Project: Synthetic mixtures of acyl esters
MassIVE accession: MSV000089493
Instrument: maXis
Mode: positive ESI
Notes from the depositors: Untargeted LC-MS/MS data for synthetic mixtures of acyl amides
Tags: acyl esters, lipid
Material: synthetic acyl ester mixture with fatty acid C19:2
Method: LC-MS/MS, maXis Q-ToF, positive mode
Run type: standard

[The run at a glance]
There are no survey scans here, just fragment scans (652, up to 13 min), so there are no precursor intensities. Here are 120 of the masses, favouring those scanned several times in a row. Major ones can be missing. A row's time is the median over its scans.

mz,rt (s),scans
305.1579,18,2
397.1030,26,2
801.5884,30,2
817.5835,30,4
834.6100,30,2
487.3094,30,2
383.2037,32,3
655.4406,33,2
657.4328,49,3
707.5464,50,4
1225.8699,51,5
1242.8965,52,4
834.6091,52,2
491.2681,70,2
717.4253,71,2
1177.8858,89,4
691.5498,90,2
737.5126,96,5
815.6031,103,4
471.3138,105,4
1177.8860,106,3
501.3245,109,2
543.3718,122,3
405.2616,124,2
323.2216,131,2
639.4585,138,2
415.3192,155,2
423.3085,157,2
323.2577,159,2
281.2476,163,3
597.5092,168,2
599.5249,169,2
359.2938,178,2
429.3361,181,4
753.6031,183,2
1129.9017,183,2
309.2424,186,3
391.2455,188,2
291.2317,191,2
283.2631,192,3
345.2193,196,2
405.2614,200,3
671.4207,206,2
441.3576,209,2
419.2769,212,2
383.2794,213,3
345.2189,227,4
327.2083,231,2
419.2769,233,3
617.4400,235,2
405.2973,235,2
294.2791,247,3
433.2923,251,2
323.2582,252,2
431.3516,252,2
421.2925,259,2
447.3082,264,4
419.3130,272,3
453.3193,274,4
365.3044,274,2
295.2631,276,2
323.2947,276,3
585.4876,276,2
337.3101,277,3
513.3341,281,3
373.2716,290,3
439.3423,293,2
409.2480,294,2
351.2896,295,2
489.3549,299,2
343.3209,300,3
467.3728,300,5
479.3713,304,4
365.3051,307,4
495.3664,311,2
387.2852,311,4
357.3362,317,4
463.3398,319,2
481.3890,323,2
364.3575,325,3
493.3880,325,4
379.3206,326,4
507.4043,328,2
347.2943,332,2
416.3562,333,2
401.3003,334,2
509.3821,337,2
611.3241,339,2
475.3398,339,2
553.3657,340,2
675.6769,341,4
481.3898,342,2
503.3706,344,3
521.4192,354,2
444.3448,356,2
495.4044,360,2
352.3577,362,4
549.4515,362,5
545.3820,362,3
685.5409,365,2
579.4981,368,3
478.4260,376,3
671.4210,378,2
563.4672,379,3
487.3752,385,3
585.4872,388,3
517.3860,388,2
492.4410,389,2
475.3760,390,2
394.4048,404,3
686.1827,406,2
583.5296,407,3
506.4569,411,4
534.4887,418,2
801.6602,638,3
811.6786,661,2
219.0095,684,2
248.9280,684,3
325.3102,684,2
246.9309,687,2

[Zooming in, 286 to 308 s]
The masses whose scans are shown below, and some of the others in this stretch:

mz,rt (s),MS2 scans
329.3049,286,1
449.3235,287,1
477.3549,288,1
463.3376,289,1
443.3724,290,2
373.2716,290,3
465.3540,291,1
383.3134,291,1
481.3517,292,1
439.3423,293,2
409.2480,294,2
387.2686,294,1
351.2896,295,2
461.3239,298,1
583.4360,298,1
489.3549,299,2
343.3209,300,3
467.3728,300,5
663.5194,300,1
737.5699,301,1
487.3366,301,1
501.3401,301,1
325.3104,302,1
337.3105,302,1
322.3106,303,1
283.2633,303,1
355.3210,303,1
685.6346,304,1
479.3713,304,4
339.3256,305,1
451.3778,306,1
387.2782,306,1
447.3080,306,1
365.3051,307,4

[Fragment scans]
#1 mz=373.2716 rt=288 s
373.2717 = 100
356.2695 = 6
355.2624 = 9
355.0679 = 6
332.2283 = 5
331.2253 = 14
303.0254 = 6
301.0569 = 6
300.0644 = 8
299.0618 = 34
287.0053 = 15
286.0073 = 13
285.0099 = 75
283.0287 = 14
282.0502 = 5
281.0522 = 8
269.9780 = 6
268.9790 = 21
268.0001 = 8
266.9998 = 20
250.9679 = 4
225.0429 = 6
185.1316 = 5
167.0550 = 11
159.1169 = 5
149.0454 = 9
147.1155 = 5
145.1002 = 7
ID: Low-mass fragments fit 159.1169 C12H15+, 149.0454 C6H5N4O+.

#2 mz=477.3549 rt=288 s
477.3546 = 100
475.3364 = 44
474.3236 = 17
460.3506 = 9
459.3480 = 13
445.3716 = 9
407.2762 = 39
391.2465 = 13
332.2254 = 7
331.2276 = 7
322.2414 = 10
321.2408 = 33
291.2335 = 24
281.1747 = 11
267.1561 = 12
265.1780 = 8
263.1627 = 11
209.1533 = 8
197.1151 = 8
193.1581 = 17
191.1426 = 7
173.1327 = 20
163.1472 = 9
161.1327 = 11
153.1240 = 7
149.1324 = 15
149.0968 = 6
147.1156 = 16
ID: Low-mass fragments fit 173.1327 C13H17+. Formula candidates: C27H50NaO5+ 0.20.

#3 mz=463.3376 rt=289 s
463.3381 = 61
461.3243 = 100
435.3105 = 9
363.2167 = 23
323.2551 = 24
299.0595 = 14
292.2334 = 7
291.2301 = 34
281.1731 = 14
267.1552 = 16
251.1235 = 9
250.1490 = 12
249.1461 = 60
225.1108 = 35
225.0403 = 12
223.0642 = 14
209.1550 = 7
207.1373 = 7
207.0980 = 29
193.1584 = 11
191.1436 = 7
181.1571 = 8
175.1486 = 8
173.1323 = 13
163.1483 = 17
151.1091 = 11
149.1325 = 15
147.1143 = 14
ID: Low-mass fragments fit 173.1323 C13H17+.

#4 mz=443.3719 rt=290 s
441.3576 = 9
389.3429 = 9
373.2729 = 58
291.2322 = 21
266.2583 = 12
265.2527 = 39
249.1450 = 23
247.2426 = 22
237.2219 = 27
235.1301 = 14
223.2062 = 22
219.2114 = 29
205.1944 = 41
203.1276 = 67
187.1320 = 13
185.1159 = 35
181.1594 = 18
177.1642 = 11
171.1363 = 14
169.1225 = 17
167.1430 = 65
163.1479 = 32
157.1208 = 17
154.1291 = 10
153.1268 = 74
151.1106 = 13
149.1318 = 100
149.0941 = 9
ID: Tentative composition C26H51O5+. A better scan would help confirm this. Confidence 0.78.
Candidates for C26H50O5 [M+H]+, with the chance of each:
- 2-(12-hydroxyoctadecanoyloxy)octanoic acid, CCCCCCC(O)CCCCCCCCCCC(=O)OC(CCCCCC)C(=O)O: 0.10
- something else: 0.90
Assigned peaks:
- m/z 167.1430 C11H19O+
- m/z 169.1225 C10H17O2+
- m/z 177.1642 C13H21+
- m/z 185.1159 C10H17O3+
- m/z 187.1320 C10H19O3+
- m/z 203.1276 C10H19O4+
- m/z 205.1944 C15H25+
- m/z 219.2114 C16H27+
- m/z 223.2062 C15H27O+
- m/z 237.2219 C16H29O+
- m/z 265.2527 C18H33O+

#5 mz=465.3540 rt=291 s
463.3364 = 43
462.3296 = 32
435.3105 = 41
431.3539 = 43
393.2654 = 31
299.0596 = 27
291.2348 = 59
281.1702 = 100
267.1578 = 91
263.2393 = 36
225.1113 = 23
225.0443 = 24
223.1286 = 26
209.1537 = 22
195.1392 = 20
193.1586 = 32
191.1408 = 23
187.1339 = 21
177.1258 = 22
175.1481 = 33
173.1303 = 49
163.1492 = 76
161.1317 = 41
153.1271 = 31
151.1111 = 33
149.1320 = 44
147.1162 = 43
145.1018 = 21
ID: Tentative composition C26H50NaO5+. This ion alone may not settle the call.

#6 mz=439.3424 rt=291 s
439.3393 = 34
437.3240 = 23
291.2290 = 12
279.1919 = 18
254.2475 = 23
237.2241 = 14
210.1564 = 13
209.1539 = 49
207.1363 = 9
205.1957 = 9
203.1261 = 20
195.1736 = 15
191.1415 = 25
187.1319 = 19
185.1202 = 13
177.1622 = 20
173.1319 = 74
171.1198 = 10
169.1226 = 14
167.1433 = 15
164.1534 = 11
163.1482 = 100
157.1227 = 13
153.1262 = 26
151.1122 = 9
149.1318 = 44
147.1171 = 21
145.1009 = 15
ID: Likely formula C26H46O5 ([M+H]+, ion C26H47O5+). Confidence 0.92.
Assigned peaks:
- m/z 157.1227 C9H17O2+
- m/z 167.1433 C11H19O+
- m/z 169.1226 C10H17O2+
- m/z 173.1319 C13H17+
- m/z 187.1319 C10H19O3+
- m/z 195.1736 C13H23O+
- m/z 209.1539 C13H21O2+
- m/z 439.3393 precursor

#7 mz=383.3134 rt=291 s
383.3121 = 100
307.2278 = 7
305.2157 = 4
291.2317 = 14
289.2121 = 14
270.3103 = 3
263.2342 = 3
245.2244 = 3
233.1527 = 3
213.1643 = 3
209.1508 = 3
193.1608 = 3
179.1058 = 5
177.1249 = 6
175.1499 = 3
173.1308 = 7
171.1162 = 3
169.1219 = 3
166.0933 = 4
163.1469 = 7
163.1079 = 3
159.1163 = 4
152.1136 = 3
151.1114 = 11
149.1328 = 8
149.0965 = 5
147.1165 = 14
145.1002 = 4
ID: Low-mass fragments fit 171.1162 C13H15+, 169.1219 C10H17O2+, 159.1163 C12H15+, 149.0965 C10H13O+.

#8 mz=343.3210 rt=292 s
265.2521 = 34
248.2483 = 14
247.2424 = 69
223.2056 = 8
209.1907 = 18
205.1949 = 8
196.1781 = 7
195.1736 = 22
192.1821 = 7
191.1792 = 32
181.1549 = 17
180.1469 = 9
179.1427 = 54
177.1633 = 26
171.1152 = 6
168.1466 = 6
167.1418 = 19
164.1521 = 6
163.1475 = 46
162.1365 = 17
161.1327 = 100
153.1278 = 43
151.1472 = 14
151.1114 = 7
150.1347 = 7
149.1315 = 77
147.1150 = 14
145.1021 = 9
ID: Likely formula C21H42O3 ([M+H]+, ion C21H43O3+). Confidence 0.94. Likely class: Fatty Acyls.
Assigned peaks:
- m/z 151.1472 C11H19+
- m/z 167.1418 C11H19O+
- m/z 177.1633 C13H21+
- m/z 179.1427 C12H19O+
- m/z 247.2424 C18H31+
- m/z 265.2521 C18H33O+

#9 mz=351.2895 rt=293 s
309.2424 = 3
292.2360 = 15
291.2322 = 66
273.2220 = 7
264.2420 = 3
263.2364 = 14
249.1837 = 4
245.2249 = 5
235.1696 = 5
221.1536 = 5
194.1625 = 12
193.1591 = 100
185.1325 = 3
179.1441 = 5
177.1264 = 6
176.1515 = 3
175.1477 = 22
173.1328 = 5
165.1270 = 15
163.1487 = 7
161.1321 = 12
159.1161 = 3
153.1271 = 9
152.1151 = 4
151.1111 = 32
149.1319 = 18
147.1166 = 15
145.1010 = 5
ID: Likely formula C22H38O3 ([M+H]+, ion C22H39O3+). Confidence 0.93.
Assigned peaks:
- m/z 165.1270 C11H17O+
- m/z 173.1328 C13H17+
- m/z 177.1264 C12H17O+
- m/z 193.1591 C13H21O+
- m/z 221.1536 C14H21O2+
- m/z 235.1696 C15H23O2+
- m/z 245.2249 C18H29+
- m/z 249.1837 C16H25O2+
- m/z 263.2364 C18H31O+ (C4H8O2 lost)
- m/z 273.2220 C19H29O+

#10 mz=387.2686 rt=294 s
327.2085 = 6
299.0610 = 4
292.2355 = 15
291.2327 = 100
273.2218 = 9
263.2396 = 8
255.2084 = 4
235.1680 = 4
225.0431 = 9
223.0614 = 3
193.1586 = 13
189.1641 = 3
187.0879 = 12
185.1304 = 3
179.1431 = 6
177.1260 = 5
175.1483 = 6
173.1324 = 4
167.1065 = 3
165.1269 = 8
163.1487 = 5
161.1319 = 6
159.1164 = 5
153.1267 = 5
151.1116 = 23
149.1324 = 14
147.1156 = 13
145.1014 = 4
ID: Low-mass fragments fit 159.1164 C12H15+.

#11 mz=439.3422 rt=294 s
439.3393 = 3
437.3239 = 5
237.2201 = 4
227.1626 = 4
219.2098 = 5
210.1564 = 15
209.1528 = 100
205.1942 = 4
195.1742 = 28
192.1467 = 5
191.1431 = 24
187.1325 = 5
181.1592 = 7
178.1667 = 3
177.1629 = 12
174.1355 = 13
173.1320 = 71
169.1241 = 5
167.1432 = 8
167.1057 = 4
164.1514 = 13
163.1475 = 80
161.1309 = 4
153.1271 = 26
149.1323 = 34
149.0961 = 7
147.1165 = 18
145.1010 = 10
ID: Likely formula C26H46O5 ([M+H]+, ion C26H47O5+). Confidence 0.95.
Assigned peaks:
- m/z 149.0961 C10H13O+
- m/z 167.1057 C10H15O2+
- m/z 167.1432 C11H19O+
- m/z 173.1320 C13H17+
- m/z 177.1629 C13H21+
- m/z 181.1592 C12H21O+
- m/z 187.1325 C10H19O3+
- m/z 191.1431 C13H19O+
- m/z 195.1742 C13H23O+
- m/z 209.1528 C13H21O2+
- m/z 219.2098 C16H27+
- m/z 237.2201 C16H29O+
- m/z 439.3393 precursor

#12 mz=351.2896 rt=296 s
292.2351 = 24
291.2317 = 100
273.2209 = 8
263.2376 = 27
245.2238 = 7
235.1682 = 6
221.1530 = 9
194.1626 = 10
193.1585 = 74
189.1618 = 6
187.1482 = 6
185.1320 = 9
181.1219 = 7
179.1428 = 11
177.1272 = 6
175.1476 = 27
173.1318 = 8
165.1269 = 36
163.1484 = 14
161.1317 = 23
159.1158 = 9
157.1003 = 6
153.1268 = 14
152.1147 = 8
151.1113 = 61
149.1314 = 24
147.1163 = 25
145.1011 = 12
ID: Likely formula C22H38O3 ([M+H]+, ion C22H39O3+). Confidence 0.93.
Assigned peaks:
- m/z 157.1003 C12H13+
- m/z 159.1158 C12H15+
- m/z 165.1269 C11H17O+
- m/z 173.1318 C13H17+
- m/z 177.1272 C12H17O+
- m/z 179.1428 C12H19O+
- m/z 181.1219 C11H17O2+
- m/z 185.1320 C14H17+
- m/z 187.1482 C14H19+
- m/z 193.1585 C13H21O+
- m/z 221.1530 C14H21O2+
- m/z 235.1682 C15H23O2+
- m/z 263.2376 C18H31O+ (C4H8O2 lost)
- m/z 273.2209 C19H29O+

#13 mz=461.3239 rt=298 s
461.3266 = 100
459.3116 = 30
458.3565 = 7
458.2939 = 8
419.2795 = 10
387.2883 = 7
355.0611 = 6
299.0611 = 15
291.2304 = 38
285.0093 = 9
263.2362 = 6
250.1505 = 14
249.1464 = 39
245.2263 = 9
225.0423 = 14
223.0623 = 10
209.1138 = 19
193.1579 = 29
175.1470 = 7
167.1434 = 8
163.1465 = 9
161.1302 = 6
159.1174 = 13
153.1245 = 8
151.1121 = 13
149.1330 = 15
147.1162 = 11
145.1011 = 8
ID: Appears at about the same time as scan 6, and the two masses fit one molecule, C26H46O5, as [M+H]+ there and [M+Na]+ here. Going by this scan only: Low-mass fragments fit 167.1434 C11H19O+.

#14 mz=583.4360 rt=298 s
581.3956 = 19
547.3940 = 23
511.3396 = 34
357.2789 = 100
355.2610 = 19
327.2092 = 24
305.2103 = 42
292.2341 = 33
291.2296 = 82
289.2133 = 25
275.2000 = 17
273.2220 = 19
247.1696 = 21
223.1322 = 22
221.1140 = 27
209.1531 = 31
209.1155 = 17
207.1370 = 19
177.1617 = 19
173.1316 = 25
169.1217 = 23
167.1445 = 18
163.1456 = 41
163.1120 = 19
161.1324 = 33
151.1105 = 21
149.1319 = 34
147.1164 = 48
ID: Tentative composition C37H59O5+. Confidence 0.83.
Assigned peaks:
- m/z 163.1120 C11H15O+
- m/z 169.1217 C10H17O2+
- m/z 173.1316 C13H17+
- m/z 207.1370 C13H19O2+
- m/z 209.1531 C13H21O2+
- m/z 223.1322 C13H19O3+
- m/z 247.1696 C16H23O2+
- m/z 273.2220 C19H29O+
- m/z 275.2000 C18H27O2+
- m/z 305.2103 C19H29O3+
- m/z 355.2610 C24H35O2+
- m/z 357.2789 C24H37O2+
- m/z 511.3396 C32H47O5+ (C5H12 lost)

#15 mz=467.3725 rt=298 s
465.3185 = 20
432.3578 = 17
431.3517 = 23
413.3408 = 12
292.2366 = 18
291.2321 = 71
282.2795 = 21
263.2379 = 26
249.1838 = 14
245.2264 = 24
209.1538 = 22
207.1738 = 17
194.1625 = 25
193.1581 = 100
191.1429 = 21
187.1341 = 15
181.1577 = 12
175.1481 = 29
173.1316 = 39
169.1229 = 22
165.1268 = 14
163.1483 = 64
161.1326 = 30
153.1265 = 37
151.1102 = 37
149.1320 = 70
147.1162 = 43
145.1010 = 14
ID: Tentative composition C28H51O5+. Confidence 0.71.
Assigned peaks:
- m/z 165.1268 C11H17O+
- m/z 169.1229 C10H17O2+
- m/z 173.1316 C13H17+
- m/z 181.1577 C12H21O+
- m/z 191.1429 C13H19O+
- m/z 193.1581 C13H21O+
- m/z 207.1738 C14H23O+
- m/z 209.1538 C13H21O2+
- m/z 245.2264 C18H29+
- m/z 249.1838 C16H25O2+
- m/z 413.3408 C28H45O2+ (3 H2O lost)
- m/z 431.3517 C28H47O3+ (2 H2O lost)
- m/z 432.3578 C28H48O3+•

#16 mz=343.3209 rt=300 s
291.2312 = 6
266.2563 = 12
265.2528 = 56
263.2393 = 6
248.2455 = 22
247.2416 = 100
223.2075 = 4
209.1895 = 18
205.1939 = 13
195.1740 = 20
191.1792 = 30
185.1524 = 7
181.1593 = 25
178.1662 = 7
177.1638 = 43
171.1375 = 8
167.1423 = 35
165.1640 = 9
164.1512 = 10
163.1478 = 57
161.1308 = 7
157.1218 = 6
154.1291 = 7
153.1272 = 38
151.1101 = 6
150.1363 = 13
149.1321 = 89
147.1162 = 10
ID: Likely formula C21H42O3 ([M+H]+, ion C21H43O3+). Confidence 0.99.
Assigned peaks:
- m/z 157.1218 C9H17O2+
- m/z 165.1640 C12H21+
- m/z 167.1423 C11H19O+
- m/z 171.1375 C10H19O2+
- m/z 177.1638 C13H21+
- m/z 181.1593 C12H21O+
- m/z 185.1524 C11H21O2+
- m/z 247.2416 C18H31+
- m/z 265.2528 C18H33O+

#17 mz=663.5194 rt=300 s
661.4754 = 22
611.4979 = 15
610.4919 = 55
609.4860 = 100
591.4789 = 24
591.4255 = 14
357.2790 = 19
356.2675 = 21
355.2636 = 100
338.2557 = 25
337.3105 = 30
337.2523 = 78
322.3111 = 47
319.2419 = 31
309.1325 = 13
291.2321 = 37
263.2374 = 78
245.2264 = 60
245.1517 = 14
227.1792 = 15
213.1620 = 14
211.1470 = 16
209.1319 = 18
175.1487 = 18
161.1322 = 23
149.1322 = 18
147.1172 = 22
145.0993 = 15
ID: Tentative composition C40H71O7+. Confidence 0.83.
Assigned peaks:
- m/z 209.1319 C16H17+
- m/z 211.1470 C16H19+
- m/z 227.1792 C17H23+
- m/z 245.2264 C18H29+
- m/z 263.2374 C18H31O+
- m/z 309.1325 C16H21O6+
- m/z 319.2419 C24H31+
- m/z 337.2523 C24H33O+
- m/z 337.3105 C22H41O2+
- m/z 355.2636 C24H35O2+
- m/z 357.2790 C24H37O2+
- m/z 591.4255 C35H59O7+ (C5H12 lost)
- m/z 591.4789 C40H63O3+
- m/z 609.4860 C40H65O4+ (3 H2O lost)
- m/z 610.4919 C40H66O4+•

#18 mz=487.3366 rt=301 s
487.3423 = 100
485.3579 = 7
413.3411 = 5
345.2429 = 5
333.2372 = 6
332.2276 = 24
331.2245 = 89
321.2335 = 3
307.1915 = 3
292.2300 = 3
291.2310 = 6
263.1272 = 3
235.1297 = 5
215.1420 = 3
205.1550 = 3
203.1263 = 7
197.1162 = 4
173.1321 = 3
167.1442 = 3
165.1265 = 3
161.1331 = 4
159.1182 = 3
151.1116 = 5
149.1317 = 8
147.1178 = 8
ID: Unknown.

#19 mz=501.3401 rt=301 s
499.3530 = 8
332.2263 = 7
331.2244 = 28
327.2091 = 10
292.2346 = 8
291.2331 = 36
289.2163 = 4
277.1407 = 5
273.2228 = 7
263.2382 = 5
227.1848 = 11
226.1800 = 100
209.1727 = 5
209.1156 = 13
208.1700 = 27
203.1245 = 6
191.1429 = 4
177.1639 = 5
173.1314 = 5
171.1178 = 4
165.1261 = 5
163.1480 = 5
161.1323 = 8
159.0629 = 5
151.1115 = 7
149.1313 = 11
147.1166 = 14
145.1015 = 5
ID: Low-mass fragments fit 173.1314 C13H17+.

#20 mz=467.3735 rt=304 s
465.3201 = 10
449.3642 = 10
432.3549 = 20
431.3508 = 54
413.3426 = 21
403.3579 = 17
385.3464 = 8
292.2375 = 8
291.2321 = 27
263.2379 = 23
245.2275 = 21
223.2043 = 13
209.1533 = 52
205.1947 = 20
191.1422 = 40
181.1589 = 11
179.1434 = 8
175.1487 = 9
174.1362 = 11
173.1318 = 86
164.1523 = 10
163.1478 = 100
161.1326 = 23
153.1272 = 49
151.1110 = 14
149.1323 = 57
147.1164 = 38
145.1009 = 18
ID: Tentative composition C28H51O5+. Confidence 0.71.
Assigned peaks:
- m/z 173.1318 C13H17+
- m/z 179.1434 C12H19O+
- m/z 181.1589 C12H21O+
- m/z 191.1422 C13H19O+
- m/z 205.1947 C15H25+
- m/z 209.1533 C13H21O2+
- m/z 223.2043 C15H27O+
- m/z 385.3464 C27H45O+
- m/z 403.3579 C27H47O2+ (CH2O2 + H2O lost)
- m/z 413.3426 C28H45O2+ (3 H2O lost)
- m/z 431.3508 C28H47O3+ (2 H2O lost)

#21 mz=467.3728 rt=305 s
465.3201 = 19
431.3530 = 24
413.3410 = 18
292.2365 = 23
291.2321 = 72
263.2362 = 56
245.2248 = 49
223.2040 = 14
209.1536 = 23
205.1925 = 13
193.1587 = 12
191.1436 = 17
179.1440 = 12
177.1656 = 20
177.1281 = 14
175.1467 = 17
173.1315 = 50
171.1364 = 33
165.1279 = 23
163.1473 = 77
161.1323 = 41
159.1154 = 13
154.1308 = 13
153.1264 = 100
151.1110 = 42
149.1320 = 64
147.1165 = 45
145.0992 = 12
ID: Likely formula C28H50O5 ([M+H]+, ion C28H51O5+). Confidence 0.71.
Assigned peaks:
- m/z 165.1279 C11H17O+
- m/z 173.1315 C13H17+
- m/z 191.1436 C13H19O+
- m/z 193.1587 C13H21O+
- m/z 209.1536 C13H21O2+
- m/z 245.2248 C18H29+
- m/z 263.2362 C18H31O+
- m/z 413.3410 C28H45O2+ (3 H2O lost)
- m/z 431.3530 C28H47O3+ (2 H2O lost)

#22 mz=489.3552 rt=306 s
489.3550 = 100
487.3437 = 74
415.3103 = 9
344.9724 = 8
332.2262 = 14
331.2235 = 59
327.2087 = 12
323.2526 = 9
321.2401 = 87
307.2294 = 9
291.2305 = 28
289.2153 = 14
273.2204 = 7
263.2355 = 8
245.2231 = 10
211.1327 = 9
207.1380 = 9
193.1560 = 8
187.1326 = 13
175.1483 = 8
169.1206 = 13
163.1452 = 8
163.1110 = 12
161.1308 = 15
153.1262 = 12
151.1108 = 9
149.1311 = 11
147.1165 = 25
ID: Appears at about the same time as scan 21, and the two masses fit one molecule, C28H50O5, as [M+H]+ there and [M+Na]+ here. That would make the ion C28H50NaO5+.
Assigned peaks:
- m/z 163.1110 C11H15O+
- m/z 187.1326 C10H19O3+
- m/z 193.1560 C11H22NaO+
- m/z 207.1380 C13H19O2+
- m/z 211.1327 C12H19O3+
- m/z 263.2355 C18H31O+
- m/z 273.2204 C19H29O+
- m/z 289.2153 C19H29O2+
- m/z 321.2401 C18H34NaO3+
- m/z 331.2235 C19H32NaO3+
- m/z 489.3550 precursor

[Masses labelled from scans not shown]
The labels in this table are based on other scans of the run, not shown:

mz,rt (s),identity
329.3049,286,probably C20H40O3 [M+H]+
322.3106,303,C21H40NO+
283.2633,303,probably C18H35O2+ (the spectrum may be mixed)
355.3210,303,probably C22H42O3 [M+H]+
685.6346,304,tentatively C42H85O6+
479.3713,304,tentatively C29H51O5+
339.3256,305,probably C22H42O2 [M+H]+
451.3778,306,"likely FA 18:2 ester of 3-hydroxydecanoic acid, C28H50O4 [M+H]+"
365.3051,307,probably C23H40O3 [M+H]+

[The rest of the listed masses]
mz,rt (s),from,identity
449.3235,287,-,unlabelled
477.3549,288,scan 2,unlabelled
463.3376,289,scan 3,unlabelled
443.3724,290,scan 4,tentatively C26H51O5+
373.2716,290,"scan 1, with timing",probably [M+Na]+ of the molecule that gives 351.2896 (C22H38O3)
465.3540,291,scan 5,tentatively C26H50NaO5+
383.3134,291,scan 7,unlabelled
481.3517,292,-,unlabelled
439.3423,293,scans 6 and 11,probably C26H46O5 [M+H]+
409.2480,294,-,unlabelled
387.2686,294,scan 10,unlabelled
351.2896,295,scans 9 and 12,probably C22H38O3 [M+H]+
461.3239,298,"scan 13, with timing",probably [M+Na]+ of the molecule that gives 439.3423 (C26H46O5)
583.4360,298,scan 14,tentatively C37H59O5+
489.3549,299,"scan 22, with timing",probably [M+Na]+ of the molecule that gives 467.3728 (C28H50O5)
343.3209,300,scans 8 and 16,probably C21H42O3 [M+H]+
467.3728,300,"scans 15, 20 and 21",probably C28H50O5 [M+H]+
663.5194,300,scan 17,tentatively C40H71O7+
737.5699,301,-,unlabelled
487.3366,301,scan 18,unlabelled
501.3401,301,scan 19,unlabelled
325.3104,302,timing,probably [M+H-H2O]+ of the molecule that gives 343.3209 (C21H42O3)
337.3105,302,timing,probably [M+H-H2O]+ of the molecule that gives 355.3210 (C22H42O3)
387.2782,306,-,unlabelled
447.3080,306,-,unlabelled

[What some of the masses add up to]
- At 293 s, 2 masses probably come from one molecule, C26H46O5: 439.3423 [M+H]+ and 461.3239 [M+Na]+.
- At 295 s, 2 masses probably come from one molecule, C22H38O3: 351.2896 [M+H]+ and 373.2716 [M+Na]+.
- At 300 s, 2 masses probably come from one molecule, C21H42O3: 343.3209 [M+H]+ and 325.3104 [M+H-H2O]+.
- At 300 s, 2 masses probably come from one molecule, C28H50O5: 467.3728 [M+H]+ and 489.3549 [M+Na]+.
- At 303 s, 2 masses probably come from one molecule, C22H42O3: 355.3210 [M+H]+ and 337.3105 [M+H-H2O]+.